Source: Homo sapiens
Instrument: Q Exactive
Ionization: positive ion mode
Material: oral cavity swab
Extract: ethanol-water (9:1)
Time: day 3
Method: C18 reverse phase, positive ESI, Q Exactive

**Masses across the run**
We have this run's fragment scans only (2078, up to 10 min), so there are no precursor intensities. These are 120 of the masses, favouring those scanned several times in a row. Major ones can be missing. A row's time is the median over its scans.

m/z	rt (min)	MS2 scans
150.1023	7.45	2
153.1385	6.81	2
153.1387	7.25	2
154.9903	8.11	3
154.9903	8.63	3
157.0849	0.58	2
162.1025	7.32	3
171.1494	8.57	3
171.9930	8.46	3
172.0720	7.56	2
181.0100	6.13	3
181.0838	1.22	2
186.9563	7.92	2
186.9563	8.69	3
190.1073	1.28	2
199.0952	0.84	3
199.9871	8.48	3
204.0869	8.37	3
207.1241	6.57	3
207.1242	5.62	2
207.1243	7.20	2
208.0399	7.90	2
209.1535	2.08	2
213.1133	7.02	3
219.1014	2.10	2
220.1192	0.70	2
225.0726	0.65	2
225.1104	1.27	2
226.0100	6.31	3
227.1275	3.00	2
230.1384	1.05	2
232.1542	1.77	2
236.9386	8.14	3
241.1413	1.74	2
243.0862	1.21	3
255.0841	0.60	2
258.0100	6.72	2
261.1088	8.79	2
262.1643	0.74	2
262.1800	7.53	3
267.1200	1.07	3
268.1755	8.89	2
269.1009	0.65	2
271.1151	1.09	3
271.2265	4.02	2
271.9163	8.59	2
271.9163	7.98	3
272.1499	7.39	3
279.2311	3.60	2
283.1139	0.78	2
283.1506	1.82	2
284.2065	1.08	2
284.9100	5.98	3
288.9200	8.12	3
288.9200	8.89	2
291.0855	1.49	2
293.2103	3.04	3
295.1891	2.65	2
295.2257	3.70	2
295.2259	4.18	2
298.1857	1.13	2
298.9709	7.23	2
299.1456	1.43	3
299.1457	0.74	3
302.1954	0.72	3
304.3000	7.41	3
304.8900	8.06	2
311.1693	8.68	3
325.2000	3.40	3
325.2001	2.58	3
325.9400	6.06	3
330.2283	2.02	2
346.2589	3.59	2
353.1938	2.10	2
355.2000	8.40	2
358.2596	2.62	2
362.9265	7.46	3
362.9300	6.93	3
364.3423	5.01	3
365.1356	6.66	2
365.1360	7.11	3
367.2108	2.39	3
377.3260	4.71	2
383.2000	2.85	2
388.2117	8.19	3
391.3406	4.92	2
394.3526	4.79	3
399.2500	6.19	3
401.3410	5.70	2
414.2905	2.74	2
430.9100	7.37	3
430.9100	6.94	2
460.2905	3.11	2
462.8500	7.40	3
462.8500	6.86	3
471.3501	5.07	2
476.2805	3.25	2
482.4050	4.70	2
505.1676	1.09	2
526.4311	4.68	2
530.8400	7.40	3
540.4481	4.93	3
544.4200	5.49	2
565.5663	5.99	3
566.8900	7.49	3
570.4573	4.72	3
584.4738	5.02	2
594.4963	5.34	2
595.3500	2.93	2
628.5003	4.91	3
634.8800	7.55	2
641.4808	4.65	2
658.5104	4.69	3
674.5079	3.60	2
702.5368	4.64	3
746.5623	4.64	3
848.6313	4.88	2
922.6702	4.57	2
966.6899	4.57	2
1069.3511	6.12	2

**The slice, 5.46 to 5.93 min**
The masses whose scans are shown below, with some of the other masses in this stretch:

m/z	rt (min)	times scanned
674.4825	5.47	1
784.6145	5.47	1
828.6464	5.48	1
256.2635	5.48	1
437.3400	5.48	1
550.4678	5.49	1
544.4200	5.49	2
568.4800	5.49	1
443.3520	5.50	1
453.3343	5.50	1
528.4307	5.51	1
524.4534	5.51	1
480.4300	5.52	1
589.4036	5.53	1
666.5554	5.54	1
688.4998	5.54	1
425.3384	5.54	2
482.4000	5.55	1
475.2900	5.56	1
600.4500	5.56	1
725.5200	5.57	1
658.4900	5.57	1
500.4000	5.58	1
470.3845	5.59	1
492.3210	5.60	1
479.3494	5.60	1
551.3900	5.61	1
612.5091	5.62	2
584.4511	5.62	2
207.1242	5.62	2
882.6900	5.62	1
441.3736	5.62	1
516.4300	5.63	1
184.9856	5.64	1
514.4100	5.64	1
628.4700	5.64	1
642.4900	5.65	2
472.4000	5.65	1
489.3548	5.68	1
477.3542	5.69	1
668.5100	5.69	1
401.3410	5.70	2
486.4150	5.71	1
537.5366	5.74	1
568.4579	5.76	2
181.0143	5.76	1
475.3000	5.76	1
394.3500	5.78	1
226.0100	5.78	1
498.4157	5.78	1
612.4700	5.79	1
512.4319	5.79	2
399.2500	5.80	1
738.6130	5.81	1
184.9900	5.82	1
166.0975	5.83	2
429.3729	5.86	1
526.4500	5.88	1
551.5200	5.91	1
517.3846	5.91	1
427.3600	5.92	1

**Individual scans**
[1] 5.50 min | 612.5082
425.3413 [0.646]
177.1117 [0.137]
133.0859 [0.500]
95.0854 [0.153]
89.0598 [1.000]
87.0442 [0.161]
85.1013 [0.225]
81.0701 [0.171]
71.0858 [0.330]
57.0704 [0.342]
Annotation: C32H70NO9+; most likely C32H66O9 as [M+NH4]+. No structure assigned.
Ranked candidates for C32H66O9 [M+NH4]+:
  CCCCCCCCCCCCCCCCOCCOCCOCCOCCOCCOCCOCCOCCO (0.47)
  not listed (0.53)
Peak assignments:
  95.0854 = C7H11+
  87.0442 = C4H7O2+
  85.1013 = C6H13+
  81.0701 = C6H9+
  71.0858 = C5H11+
  57.0704 = C4H9+

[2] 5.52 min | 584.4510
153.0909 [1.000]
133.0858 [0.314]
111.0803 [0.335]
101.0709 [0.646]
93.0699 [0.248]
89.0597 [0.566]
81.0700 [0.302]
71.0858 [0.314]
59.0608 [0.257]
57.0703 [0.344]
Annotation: C33H62NO7+; most likely C33H58O7 as [M+NH4]+. No structure assigned.
Peak assignments:
  153.0909 = C9H13O2+
  111.0803 = C7H11O+
  93.0699 = C7H9+
  81.0700 = C6H9+
  71.0858 = C5H11+
  57.0703 = C4H9+

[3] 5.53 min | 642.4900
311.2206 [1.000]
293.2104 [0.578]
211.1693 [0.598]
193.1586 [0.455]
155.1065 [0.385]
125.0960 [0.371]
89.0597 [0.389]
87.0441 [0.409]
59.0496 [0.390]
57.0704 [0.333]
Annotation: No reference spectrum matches. Tentative formulas, best first: C36H68NO8+, score 0.17. Fragments with one fitting formula: 89.0597 C4H9O2+, 87.0441 C4H7O2+, 59.0496 C3H7O+, 57.0704 C4H9+. Commonly read as 89.0597 (polyethylene glycol unit), though other structures fit.

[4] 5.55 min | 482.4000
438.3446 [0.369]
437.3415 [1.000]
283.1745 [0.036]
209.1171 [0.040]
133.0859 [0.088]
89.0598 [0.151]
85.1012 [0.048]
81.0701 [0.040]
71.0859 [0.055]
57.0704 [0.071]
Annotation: Tentative composition C32H52NO2+. This ion alone may not settle the call.
Peak assignments:
  437.3415 = C30H45O2+ loss of C2H7N
  85.1012 = C6H13+
  81.0701 = C6H9+
  71.0859 = C5H11+
  57.0704 = C4H9+

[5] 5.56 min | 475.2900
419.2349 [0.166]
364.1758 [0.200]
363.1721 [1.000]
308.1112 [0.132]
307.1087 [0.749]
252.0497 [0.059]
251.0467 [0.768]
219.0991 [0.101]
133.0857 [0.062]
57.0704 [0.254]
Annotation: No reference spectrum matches. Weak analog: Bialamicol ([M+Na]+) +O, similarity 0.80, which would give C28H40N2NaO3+. No confident formula. Fragments with one fitting formula: 57.0704 C4H9+.

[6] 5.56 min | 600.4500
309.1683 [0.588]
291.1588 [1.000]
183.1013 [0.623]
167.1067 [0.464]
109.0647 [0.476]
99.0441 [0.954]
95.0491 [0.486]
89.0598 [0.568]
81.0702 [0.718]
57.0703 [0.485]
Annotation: C33H62NO8+; most likely C33H58O8 as [M+NH4]+. No structure assigned. This scan alone may not settle the call.
Peak assignments:
  309.1683 = C17H25O5+
  291.1588 = C17H23O4+
  183.1013 = C10H15O3+
  167.1067 = C10H15O2+
  109.0647 = C7H9O+
  99.0441 = C5H7O2+
  95.0491 = C6H7O+
  81.0702 = C6H9+
  57.0703 = C4H9+

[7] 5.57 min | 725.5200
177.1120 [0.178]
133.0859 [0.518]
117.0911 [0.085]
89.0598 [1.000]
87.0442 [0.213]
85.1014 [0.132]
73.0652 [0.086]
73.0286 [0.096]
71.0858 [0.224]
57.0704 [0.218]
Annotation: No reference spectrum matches. Tentative formulas, best first: C41H73O10+, score 0.27. Fragments with one fitting formula: 89.0598 C4H9O2+, 87.0442 C4H7O2+, 85.1014 C6H13+, 73.0652 C4H9O+, 73.0286 C3H5O2+, 71.0858 C5H11+, 57.0704 C4H9+. Commonly read as 89.0598 (polyethylene glycol unit), though other structures fit.

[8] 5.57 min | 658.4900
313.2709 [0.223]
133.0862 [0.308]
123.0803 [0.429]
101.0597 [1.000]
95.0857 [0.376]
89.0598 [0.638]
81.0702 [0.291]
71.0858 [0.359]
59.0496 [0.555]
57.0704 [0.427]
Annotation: Tentative composition C36H68NO9+.
Peak assignments:
  123.0803 = C8H11O+
  101.0597 = C5H9O2+
  95.0857 = C7H11+
  81.0702 = C6H9+
  71.0858 = C5H11+
  59.0496 = C3H7O+
  57.0704 = C4H9+

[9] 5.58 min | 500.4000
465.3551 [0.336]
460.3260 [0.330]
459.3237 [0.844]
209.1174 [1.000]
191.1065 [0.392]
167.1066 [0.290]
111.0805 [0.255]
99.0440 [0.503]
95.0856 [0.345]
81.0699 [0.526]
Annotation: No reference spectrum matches. No confident formula. Fragments with one fitting formula: 95.0856 C7H11+, 81.0699 C6H9+.

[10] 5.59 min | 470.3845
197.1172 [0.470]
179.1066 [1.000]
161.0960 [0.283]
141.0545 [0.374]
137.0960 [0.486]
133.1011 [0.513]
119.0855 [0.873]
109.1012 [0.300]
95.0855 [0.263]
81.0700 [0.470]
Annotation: C27H52NO5+; most likely C27H48O5 as [M+NH4]+. No structure assigned.
Peak assignments:
  197.1172 = C11H17O3+
  179.1066 = C11H15O2+
  161.0960 = C11H13O+
  141.0545 = C7H9O3+
  137.0960 = C9H13O+
  133.1011 = C10H13+
  119.0855 = C9H11+
  109.1012 = C8H13+
  95.0855 = C7H11+
  81.0700 = C6H9+

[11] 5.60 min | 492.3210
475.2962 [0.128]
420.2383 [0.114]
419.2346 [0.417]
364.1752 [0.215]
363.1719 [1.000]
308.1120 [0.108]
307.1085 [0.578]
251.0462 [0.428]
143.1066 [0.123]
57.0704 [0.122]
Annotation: [M+NH4]+ of C28H43O4P; best candidate, uncertain: bis(2,4-ditert-butylphenyl) hydrogen phosphate, CC(C)(C)c1ccc(OP(=O)(O)Oc2ccc(C(C)(C)C)cc2C(C)(C)C)c(C(C)(C)C)c1. Class: Organic phosphoric acids and derivatives.
Ranked candidates for C28H43O4P [M+NH4]+:
  bis(2,4-ditert-butylphenyl) hydrogen phosphate, CC(C)(C)c1ccc(OP(=O)(O)Oc2ccc(C(C)(C)C)cc2C(C)(C)C)c(C(C)(C)C)c1 (0.63)
  bis(2,6-ditert-butylphenyl) hydrogen phosphate, CC(C)(C)c1cccc(C(C)(C)C)c1OP(=O)(O)Oc1c(C(C)(C)C)cccc1C(C)(C)C (0.04)
  bis(3,5-ditert-butylphenyl) hydrogen phosphate, CC(C)(C)c1cc(OP(=O)(O)Oc2cc(C(C)(C)C)cc(C(C)(C)C)c2)cc(C(C)(C)C)c1 (0.03)
  not listed (0.30)
Peak assignments:
  475.2962 = C28H44O4P+ loss of NH3
  419.2346 = C24H36O4P+ loss of C4H11N
  363.1719 = C20H28O4P+
  307.1085 = C16H20O4P+
  251.0462 = C12H12O4P+
  57.0704 = C4H9+

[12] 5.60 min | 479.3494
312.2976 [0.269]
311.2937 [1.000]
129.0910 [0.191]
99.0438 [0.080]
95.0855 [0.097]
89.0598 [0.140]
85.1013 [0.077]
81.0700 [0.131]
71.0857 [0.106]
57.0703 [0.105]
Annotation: C30H48NaO3+; most likely C30H48O3 as [M+Na]+. No structure assigned. This scan alone may not settle the call.
Ranked candidates for C30H48O3 [M+Na]+:
  Testosterone undecanoate, CCCCCCCCCCC(=O)OC1CCC2C3CCC4=CC(=O)CCC4(C)C3CCC12C (0.34)
  Nandrolone laurate, CCCCCCCCCCCC(=O)OC1CCC2C3CCC4=CC(=O)CCC4C3CCC12C (0.18)
  CC(=CCC(=O)C1=C(C)C(=O)C(C)=C(C)C1=O)CCCC(C)CCCC(C)CCCC(C)C (0.06)
  CC(C)CCCC(C)C1CCC2C3CCC4CC5(CCC4(C)C3CCC12C)CC(=O)OC5=O (0.03)
  not listed (0.39)
Peak assignments:
  311.2937 = C20H39O2+
  129.0910 = C7H13O2+
  99.0438 = C5H7O2+
  95.0855 = C7H11+
  85.1013 = C6H13+
  81.0700 = C6H9+
  71.0857 = C5H11+
  57.0703 = C4H9+

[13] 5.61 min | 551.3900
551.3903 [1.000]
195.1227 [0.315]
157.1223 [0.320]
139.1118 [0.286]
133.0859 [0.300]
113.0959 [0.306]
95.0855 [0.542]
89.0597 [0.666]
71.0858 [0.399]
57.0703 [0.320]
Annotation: Tentative composition C30H56NaO7+. This ion alone may not settle the call.
Peak assignments:
  551.3903 = C30H56NaO7+ (precursor)
  195.1227 = C8H19O5+
  157.1223 = C9H17O2+
  139.1118 = C9H15O+
  113.0959 = C7H13O+
  95.0855 = C7H11+
  71.0858 = C5H11+
  57.0703 = C4H9+

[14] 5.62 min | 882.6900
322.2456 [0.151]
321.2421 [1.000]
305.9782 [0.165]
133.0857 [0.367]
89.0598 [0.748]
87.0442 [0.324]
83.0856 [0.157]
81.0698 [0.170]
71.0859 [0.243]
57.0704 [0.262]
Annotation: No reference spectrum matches. No confident formula. Fragments with one fitting formula: 89.0598 C4H9O2+, 87.0442 C4H7O2+, 83.0856 C6H11+, 81.0698 C6H9+, 71.0859 C5H11+, 57.0704 C4H9+. Commonly read as 89.0598 (polyethylene glycol unit), though other structures fit.

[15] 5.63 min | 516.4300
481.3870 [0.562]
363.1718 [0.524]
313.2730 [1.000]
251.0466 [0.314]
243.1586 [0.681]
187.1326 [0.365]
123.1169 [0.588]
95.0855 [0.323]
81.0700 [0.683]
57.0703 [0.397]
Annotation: Tentative composition C29H58NO6+.
Peak assignments:
  481.3870 = C29H53O5+ loss of H2O + NH3
  313.2730 = C19H37O3+
  243.1586 = C13H23O4+
  187.1326 = C10H19O3+
  123.1169 = C9H15+
  95.0855 = C7H11+
  81.0700 = C6H9+
  57.0703 = C4H9+

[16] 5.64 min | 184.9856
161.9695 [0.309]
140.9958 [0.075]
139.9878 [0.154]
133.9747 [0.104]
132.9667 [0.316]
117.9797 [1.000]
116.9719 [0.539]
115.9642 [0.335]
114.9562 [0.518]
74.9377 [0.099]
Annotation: Reads as inorganic or metal-containing ion.

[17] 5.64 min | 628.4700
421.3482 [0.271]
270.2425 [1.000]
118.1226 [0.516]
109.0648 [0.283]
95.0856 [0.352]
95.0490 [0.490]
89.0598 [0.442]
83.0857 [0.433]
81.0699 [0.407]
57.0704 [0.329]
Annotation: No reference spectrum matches. No confident formula. Fragments with one fitting formula: 118.1226 C6H16NO+, 95.0856 C7H11+, 89.0598 C4H9O2+, 83.0857 C6H11+, 81.0699 C6H9+, 57.0704 C4H9+. Commonly read as 89.0598 (polyethylene glycol unit), though other structures fit.

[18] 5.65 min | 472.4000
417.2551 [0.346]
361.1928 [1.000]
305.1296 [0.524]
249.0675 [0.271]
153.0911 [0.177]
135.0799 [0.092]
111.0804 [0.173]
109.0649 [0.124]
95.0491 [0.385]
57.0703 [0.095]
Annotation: Tentative composition C27H54NO5+. Much of the strong signal is not assigned to this ion.

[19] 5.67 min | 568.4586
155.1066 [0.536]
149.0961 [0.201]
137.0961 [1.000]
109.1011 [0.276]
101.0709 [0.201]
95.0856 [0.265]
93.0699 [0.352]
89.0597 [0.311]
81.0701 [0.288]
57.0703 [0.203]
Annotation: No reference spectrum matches. No confident formula. Fragments with one fitting formula: 109.1011 C8H13+, 101.0709 C4H9N2O+, 95.0856 C7H11+, 93.0699 C7H9+, 89.0597 C4H9O2+, 81.0701 C6H9+, 57.0703 C4H9+. Commonly read as 89.0597 (polyethylene glycol unit), though other structures fit.

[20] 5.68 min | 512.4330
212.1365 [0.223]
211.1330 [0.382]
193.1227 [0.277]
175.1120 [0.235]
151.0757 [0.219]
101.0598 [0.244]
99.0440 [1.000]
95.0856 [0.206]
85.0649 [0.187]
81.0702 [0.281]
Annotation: Tentative composition C30H58NO5+. This scan alone may not settle the call.
Peak assignments:
  211.1330 = C12H19O3+
  193.1227 = C12H17O2+
  175.1120 = C12H15O+
  151.0757 = C9H11O2+
  101.0598 = C5H9O2+
  99.0440 = C5H7O2+
  95.0856 = C7H11+
  85.0649 = C5H9O+
  81.0702 = C6H9+

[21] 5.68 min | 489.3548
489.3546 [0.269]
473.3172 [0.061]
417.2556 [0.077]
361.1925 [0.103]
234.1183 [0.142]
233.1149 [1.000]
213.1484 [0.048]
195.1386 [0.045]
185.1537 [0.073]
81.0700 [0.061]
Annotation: C28H50NaO5+; most likely C28H50O5 as [M+Na]+. No structure assigned.
Peak assignments:
  489.3546 = C28H50NaO5+ (precursor)
  233.1149 = C12H18NaO3+
  213.1484 = C12H21O3+
  195.1386 = C12H19O2+
  185.1537 = C11H21O2+
  81.0700 = C6H9+

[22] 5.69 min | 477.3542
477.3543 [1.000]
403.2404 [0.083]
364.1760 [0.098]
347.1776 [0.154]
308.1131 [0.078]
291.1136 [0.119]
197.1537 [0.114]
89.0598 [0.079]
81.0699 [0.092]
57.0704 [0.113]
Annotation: Tentative composition C27H50NaO5+. This scan alone may not settle the call.

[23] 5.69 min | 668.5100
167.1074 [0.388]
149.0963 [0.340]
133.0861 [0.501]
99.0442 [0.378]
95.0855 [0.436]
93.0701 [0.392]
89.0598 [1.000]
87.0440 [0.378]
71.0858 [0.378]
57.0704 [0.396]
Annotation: Tentative composition C38H70NO8+. This ion alone may not settle the call.
Peak assignments:
  167.1074 = C10H15O2+
  149.0963 = C10H13O+
  99.0442 = C5H7O2+
  95.0855 = C7H11+
  93.0701 = C7H9+
  87.0440 = C4H7O2+
  71.0858 = C5H11+
  57.0704 = C4H9+

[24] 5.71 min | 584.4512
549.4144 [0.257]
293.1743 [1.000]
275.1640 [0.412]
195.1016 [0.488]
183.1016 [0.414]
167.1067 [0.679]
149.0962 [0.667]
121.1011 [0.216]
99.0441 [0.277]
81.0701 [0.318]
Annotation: Tentative composition C33H62NO7+.
Peak assignments:
  549.4144 = C33H57O6+ loss of H2O + NH3
  293.1743 = C17H25O4+
  275.1640 = C17H23O3+
  195.1016 = C11H15O3+
  183.1016 = C10H15O3+
  167.1067 = C10H15O2+
  149.0962 = C10H13O+
  121.1011 = C9H13+
  99.0441 = C5H7O2+
  81.0701 = C6H9+

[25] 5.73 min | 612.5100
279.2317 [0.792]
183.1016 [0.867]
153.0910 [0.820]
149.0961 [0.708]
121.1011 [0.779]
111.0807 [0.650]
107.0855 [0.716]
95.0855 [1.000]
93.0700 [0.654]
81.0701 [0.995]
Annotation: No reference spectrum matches. No confident formula. Fragments with one fitting formula: 121.1011 C9H13+, 111.0807 C7H11O+, 107.0855 C8H11+, 95.0855 C7H11+, 93.0700 C7H9+, 81.0701 C6H9+.

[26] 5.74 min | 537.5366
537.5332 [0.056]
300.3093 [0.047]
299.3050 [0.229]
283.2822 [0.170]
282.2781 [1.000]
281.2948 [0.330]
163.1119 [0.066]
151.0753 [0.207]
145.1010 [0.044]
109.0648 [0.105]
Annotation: [M+H]+ of C34H68N2O2; a weak lead is N-[2-(hexadecanoylamino)ethyl]hexadecanamide, CCCCCCCCCCCCCCCC(=O)NCCNC(=O)CCCCCCCCCCCCCCC or something close to it. Class: Fatty Acyls.
Peak assignments:
  537.5332 = C34H69N2O2+ (precursor)
  299.3050 = C18H39N2O+
  282.2781 = C18H36NO+
  281.2948 = C18H37N2+
  163.1119 = C11H15O+
  151.0753 = C9H11O2+
  145.1010 = C11H13+
  109.0648 = C7H9O+

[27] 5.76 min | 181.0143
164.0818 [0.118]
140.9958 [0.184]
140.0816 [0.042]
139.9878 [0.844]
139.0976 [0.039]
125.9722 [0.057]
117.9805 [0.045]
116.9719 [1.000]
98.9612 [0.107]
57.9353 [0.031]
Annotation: Reads as nickel adduct ion (NiC6H9N3+).

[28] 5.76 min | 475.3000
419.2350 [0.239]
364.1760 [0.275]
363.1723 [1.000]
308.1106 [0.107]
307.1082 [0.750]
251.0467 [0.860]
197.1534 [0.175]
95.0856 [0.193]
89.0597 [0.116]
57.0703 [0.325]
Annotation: [M+H]+ of C28H43O4P; best candidate, uncertain: bis(2,4-ditert-butylphenyl) hydrogen phosphate, CC(C)(C)c1ccc(OP(=O)(O)Oc2ccc(C(C)(C)C)cc2C(C)(C)C)c(C(C)(C)C)c1. Class: Organic phosphoric acids and derivatives.
Ranked candidates for C28H43O4P [M+H]+:
  bis(2,4-ditert-butylphenyl) hydrogen phosphate, CC(C)(C)c1ccc(OP(=O)(O)Oc2ccc(C(C)(C)C)cc2C(C)(C)C)c(C(C)(C)C)c1 (0.55)
  not listed (0.45)
Peak assignments:
  419.2350 = C24H36O4P+ loss of C4H8
  363.1723 = C20H28O4P+
  307.1082 = C16H20O4P+
  251.0467 = C12H12O4P+
  95.0856 = C7H11+
  57.0703 = C4H9+

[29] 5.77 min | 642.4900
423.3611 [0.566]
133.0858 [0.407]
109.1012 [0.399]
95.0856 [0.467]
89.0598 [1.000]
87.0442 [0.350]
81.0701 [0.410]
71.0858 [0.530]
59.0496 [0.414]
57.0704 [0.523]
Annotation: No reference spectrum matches. Tentative formulas, best first: C36H68NO8+, score 0.08. Fragments with one fitting formula: 109.1012 C8H13+, 95.0856 C7H11+, 89.0598 C4H9O2+, 87.0442 C4H7O2+, 81.0701 C6H9+, 71.0858 C5H11+, 59.0496 C3H7O+, 57.0704 C4H9+. Commonly read as 89.0598 (polyethylene glycol unit), though other structures fit.

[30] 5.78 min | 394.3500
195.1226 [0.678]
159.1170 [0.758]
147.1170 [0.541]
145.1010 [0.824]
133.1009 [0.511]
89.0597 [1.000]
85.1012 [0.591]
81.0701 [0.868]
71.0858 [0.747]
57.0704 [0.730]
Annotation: Tentative composition C21H48NO5+. This scan alone may not settle the call.
Ranked candidates for C21H44O5 [M+NH4]+:
  2-[2-[2-(2-tridecoxyethoxy)ethoxy]ethoxy]ethanol, CCCCCCCCCCCCCOCCOCCOCCOCCO (0.18)
  not listed (0.82)
Peak assignments:
  195.1226 = C8H19O5+
  159.1170 = C12H15+
  147.1170 = C11H15+
  145.1010 = C11H13+
  133.1009 = C10H13+
  85.1012 = C6H13+
  81.0701 = C6H9+
  71.0858 = C5H11+
  57.0704 = C4H9+

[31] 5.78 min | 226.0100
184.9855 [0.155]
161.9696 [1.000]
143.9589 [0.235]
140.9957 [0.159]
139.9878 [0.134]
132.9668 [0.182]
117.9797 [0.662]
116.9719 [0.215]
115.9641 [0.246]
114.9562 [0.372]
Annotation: Reads as inorganic or metal-containing ion.

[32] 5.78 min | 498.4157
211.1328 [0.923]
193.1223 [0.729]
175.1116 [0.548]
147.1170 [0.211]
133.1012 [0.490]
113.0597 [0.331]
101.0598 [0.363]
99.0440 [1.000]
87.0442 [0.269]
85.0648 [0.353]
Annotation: Tentative composition C29H56NO5+. This ion alone may not settle the call.
Peak assignments:
  211.1328 = C12H19O3+
  193.1223 = C12H17O2+
  175.1116 = C12H15O+
  147.1170 = C11H15+
  133.1012 = C10H13+
  113.0597 = C6H9O2+
  101.0598 = C5H9O2+
  99.0440 = C5H7O2+
  87.0442 = C4H7O2+
  85.0648 = C5H9O+

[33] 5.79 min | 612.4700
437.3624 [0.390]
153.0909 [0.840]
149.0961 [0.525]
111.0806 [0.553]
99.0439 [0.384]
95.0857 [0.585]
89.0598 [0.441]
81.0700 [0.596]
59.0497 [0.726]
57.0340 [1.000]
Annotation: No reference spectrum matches. No confident formula. Fragments with one fitting formula: 95.0857 C7H11+, 89.0598 C4H9O2+, 81.0700 C6H9+, 59.0497 C3H7O+, 57.0340 C3H5O+. Commonly read as 89.0598 (polyethylene glycol unit), though other structures fit.

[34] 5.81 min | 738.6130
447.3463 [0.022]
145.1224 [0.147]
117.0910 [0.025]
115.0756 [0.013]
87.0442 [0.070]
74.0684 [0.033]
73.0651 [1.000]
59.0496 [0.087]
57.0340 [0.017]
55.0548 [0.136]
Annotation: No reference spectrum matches. Tentative formulas, best first: C44H85NO5P+, score 0.11. Fragments with one fitting formula: 87.0442 C4H7O2+, 73.0651 C4H9O+, 59.0496 C3H7O+, 55.0548 C4H7+.

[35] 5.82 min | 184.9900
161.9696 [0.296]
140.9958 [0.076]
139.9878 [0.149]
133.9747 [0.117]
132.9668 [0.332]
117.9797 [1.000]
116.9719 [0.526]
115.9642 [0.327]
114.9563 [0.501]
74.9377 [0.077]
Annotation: Reads as inorganic or metal-containing ion.

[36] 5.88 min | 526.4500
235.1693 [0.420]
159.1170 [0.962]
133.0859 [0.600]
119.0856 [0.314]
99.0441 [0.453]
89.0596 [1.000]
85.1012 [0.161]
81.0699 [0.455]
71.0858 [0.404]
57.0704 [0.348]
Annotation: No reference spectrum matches. No confident formula. Fragments with one fitting formula: 159.1170 C12H15+, 119.0856 C9H11+, 89.0596 C4H9O2+, 85.1012 C6H13+, 81.0699 C6H9+, 71.0858 C5H11+, 57.0704 C4H9+. Commonly read as 89.0596 (polyethylene glycol unit), though other structures fit.

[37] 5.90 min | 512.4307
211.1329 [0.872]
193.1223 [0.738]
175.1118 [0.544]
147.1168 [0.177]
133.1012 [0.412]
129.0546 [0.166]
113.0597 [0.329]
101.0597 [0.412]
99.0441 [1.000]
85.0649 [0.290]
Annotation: C30H58NO5+; most likely C30H54O5 as [M+NH4]+. No structure assigned.
Peak assignments:
  211.1329 = C12H19O3+
  193.1223 = C12H17O2+
  175.1118 = C12H15O+
  147.1168 = C11H15+
  133.1012 = C10H13+
  129.0546 = C6H9O3+
  113.0597 = C6H9O2+
  101.0597 = C5H9O2+
  99.0441 = C5H7O2+
  85.0649 = C5H9O+

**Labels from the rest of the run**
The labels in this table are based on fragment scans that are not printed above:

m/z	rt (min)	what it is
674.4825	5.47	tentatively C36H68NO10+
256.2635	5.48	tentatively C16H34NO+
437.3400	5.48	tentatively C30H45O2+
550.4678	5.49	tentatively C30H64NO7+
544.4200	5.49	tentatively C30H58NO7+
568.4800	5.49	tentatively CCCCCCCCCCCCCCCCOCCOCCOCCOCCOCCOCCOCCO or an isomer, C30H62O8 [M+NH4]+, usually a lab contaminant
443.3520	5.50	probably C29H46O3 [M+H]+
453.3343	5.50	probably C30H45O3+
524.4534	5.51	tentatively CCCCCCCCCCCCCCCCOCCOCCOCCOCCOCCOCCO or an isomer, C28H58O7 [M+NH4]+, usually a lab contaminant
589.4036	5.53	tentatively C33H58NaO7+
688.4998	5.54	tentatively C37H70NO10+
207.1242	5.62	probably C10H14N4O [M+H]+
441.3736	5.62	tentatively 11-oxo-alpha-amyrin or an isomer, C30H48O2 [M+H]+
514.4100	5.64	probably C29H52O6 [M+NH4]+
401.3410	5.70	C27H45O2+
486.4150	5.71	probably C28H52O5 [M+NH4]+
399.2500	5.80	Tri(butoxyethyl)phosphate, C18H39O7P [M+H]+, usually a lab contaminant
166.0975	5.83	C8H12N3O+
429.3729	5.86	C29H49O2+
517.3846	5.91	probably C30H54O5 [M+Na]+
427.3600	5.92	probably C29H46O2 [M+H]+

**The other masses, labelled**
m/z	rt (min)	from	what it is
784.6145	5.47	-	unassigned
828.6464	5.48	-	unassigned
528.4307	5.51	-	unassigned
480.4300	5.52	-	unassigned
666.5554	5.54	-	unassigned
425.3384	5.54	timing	probably [M+H-H2O]+ of the molecule that gives 443.3520 (C29H46O3)
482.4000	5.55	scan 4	tentatively C32H52NO2+
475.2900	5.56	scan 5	unassigned
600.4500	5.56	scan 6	probably C33H58O8 [M+NH4]+
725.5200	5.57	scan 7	unassigned
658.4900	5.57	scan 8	tentatively C36H68NO9+
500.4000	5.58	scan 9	unassigned
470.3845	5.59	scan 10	probably C27H48O5 [M+NH4]+
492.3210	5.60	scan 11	tentatively bis(2,4-ditert-butylphenyl) hydrogen phosphate, C28H43O4P [M+NH4]+, usually a lab contaminant
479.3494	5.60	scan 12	probably C30H48O3 [M+Na]+
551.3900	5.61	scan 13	tentatively C30H56NaO7+
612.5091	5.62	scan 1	probably C32H66O9 [M+NH4]+
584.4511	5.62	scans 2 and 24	probably C33H58O7 [M+NH4]+
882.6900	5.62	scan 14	unassigned
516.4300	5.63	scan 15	tentatively C29H58NO6+
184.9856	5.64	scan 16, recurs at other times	probably an inorganic or metal-containing ion (perhaps background, or a peak's tail)
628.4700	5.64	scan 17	unassigned
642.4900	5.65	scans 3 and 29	unassigned
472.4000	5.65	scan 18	tentatively C27H54NO5+ (the spectrum may be mixed)
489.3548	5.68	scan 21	probably C28H50O5 [M+Na]+
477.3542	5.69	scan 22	tentatively C27H50NaO5+
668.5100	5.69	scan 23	tentatively C38H70NO8+
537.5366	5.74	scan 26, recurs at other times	tentatively N-[2-(hexadecanoylamino)ethyl]hexadecanamide or an isomer, C34H68N2O2 [M+H]+, usually a lab contaminant (perhaps background, or a peak's tail)
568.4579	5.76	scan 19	unassigned
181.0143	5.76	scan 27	probably a nickel adduct ion
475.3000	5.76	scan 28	tentatively bis(2,4-ditert-butylphenyl) hydrogen phosphate, C28H43O4P [M+H]+, usually a lab contaminant
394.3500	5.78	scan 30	tentatively C21H48NO5+
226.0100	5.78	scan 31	probably an inorganic or metal-containing ion
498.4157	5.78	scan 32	tentatively C29H56NO5+
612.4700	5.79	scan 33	unassigned
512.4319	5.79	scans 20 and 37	probably C30H54O5 [M+NH4]+
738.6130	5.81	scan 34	unassigned
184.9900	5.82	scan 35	probably an inorganic or metal-containing ion
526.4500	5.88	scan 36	unassigned
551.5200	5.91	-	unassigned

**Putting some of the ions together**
- At 5.50 min, 2 masses probably come from one molecule, C29H46O3: 443.3520 [M+H]+ and 425.3384 [M+H-H2O]+.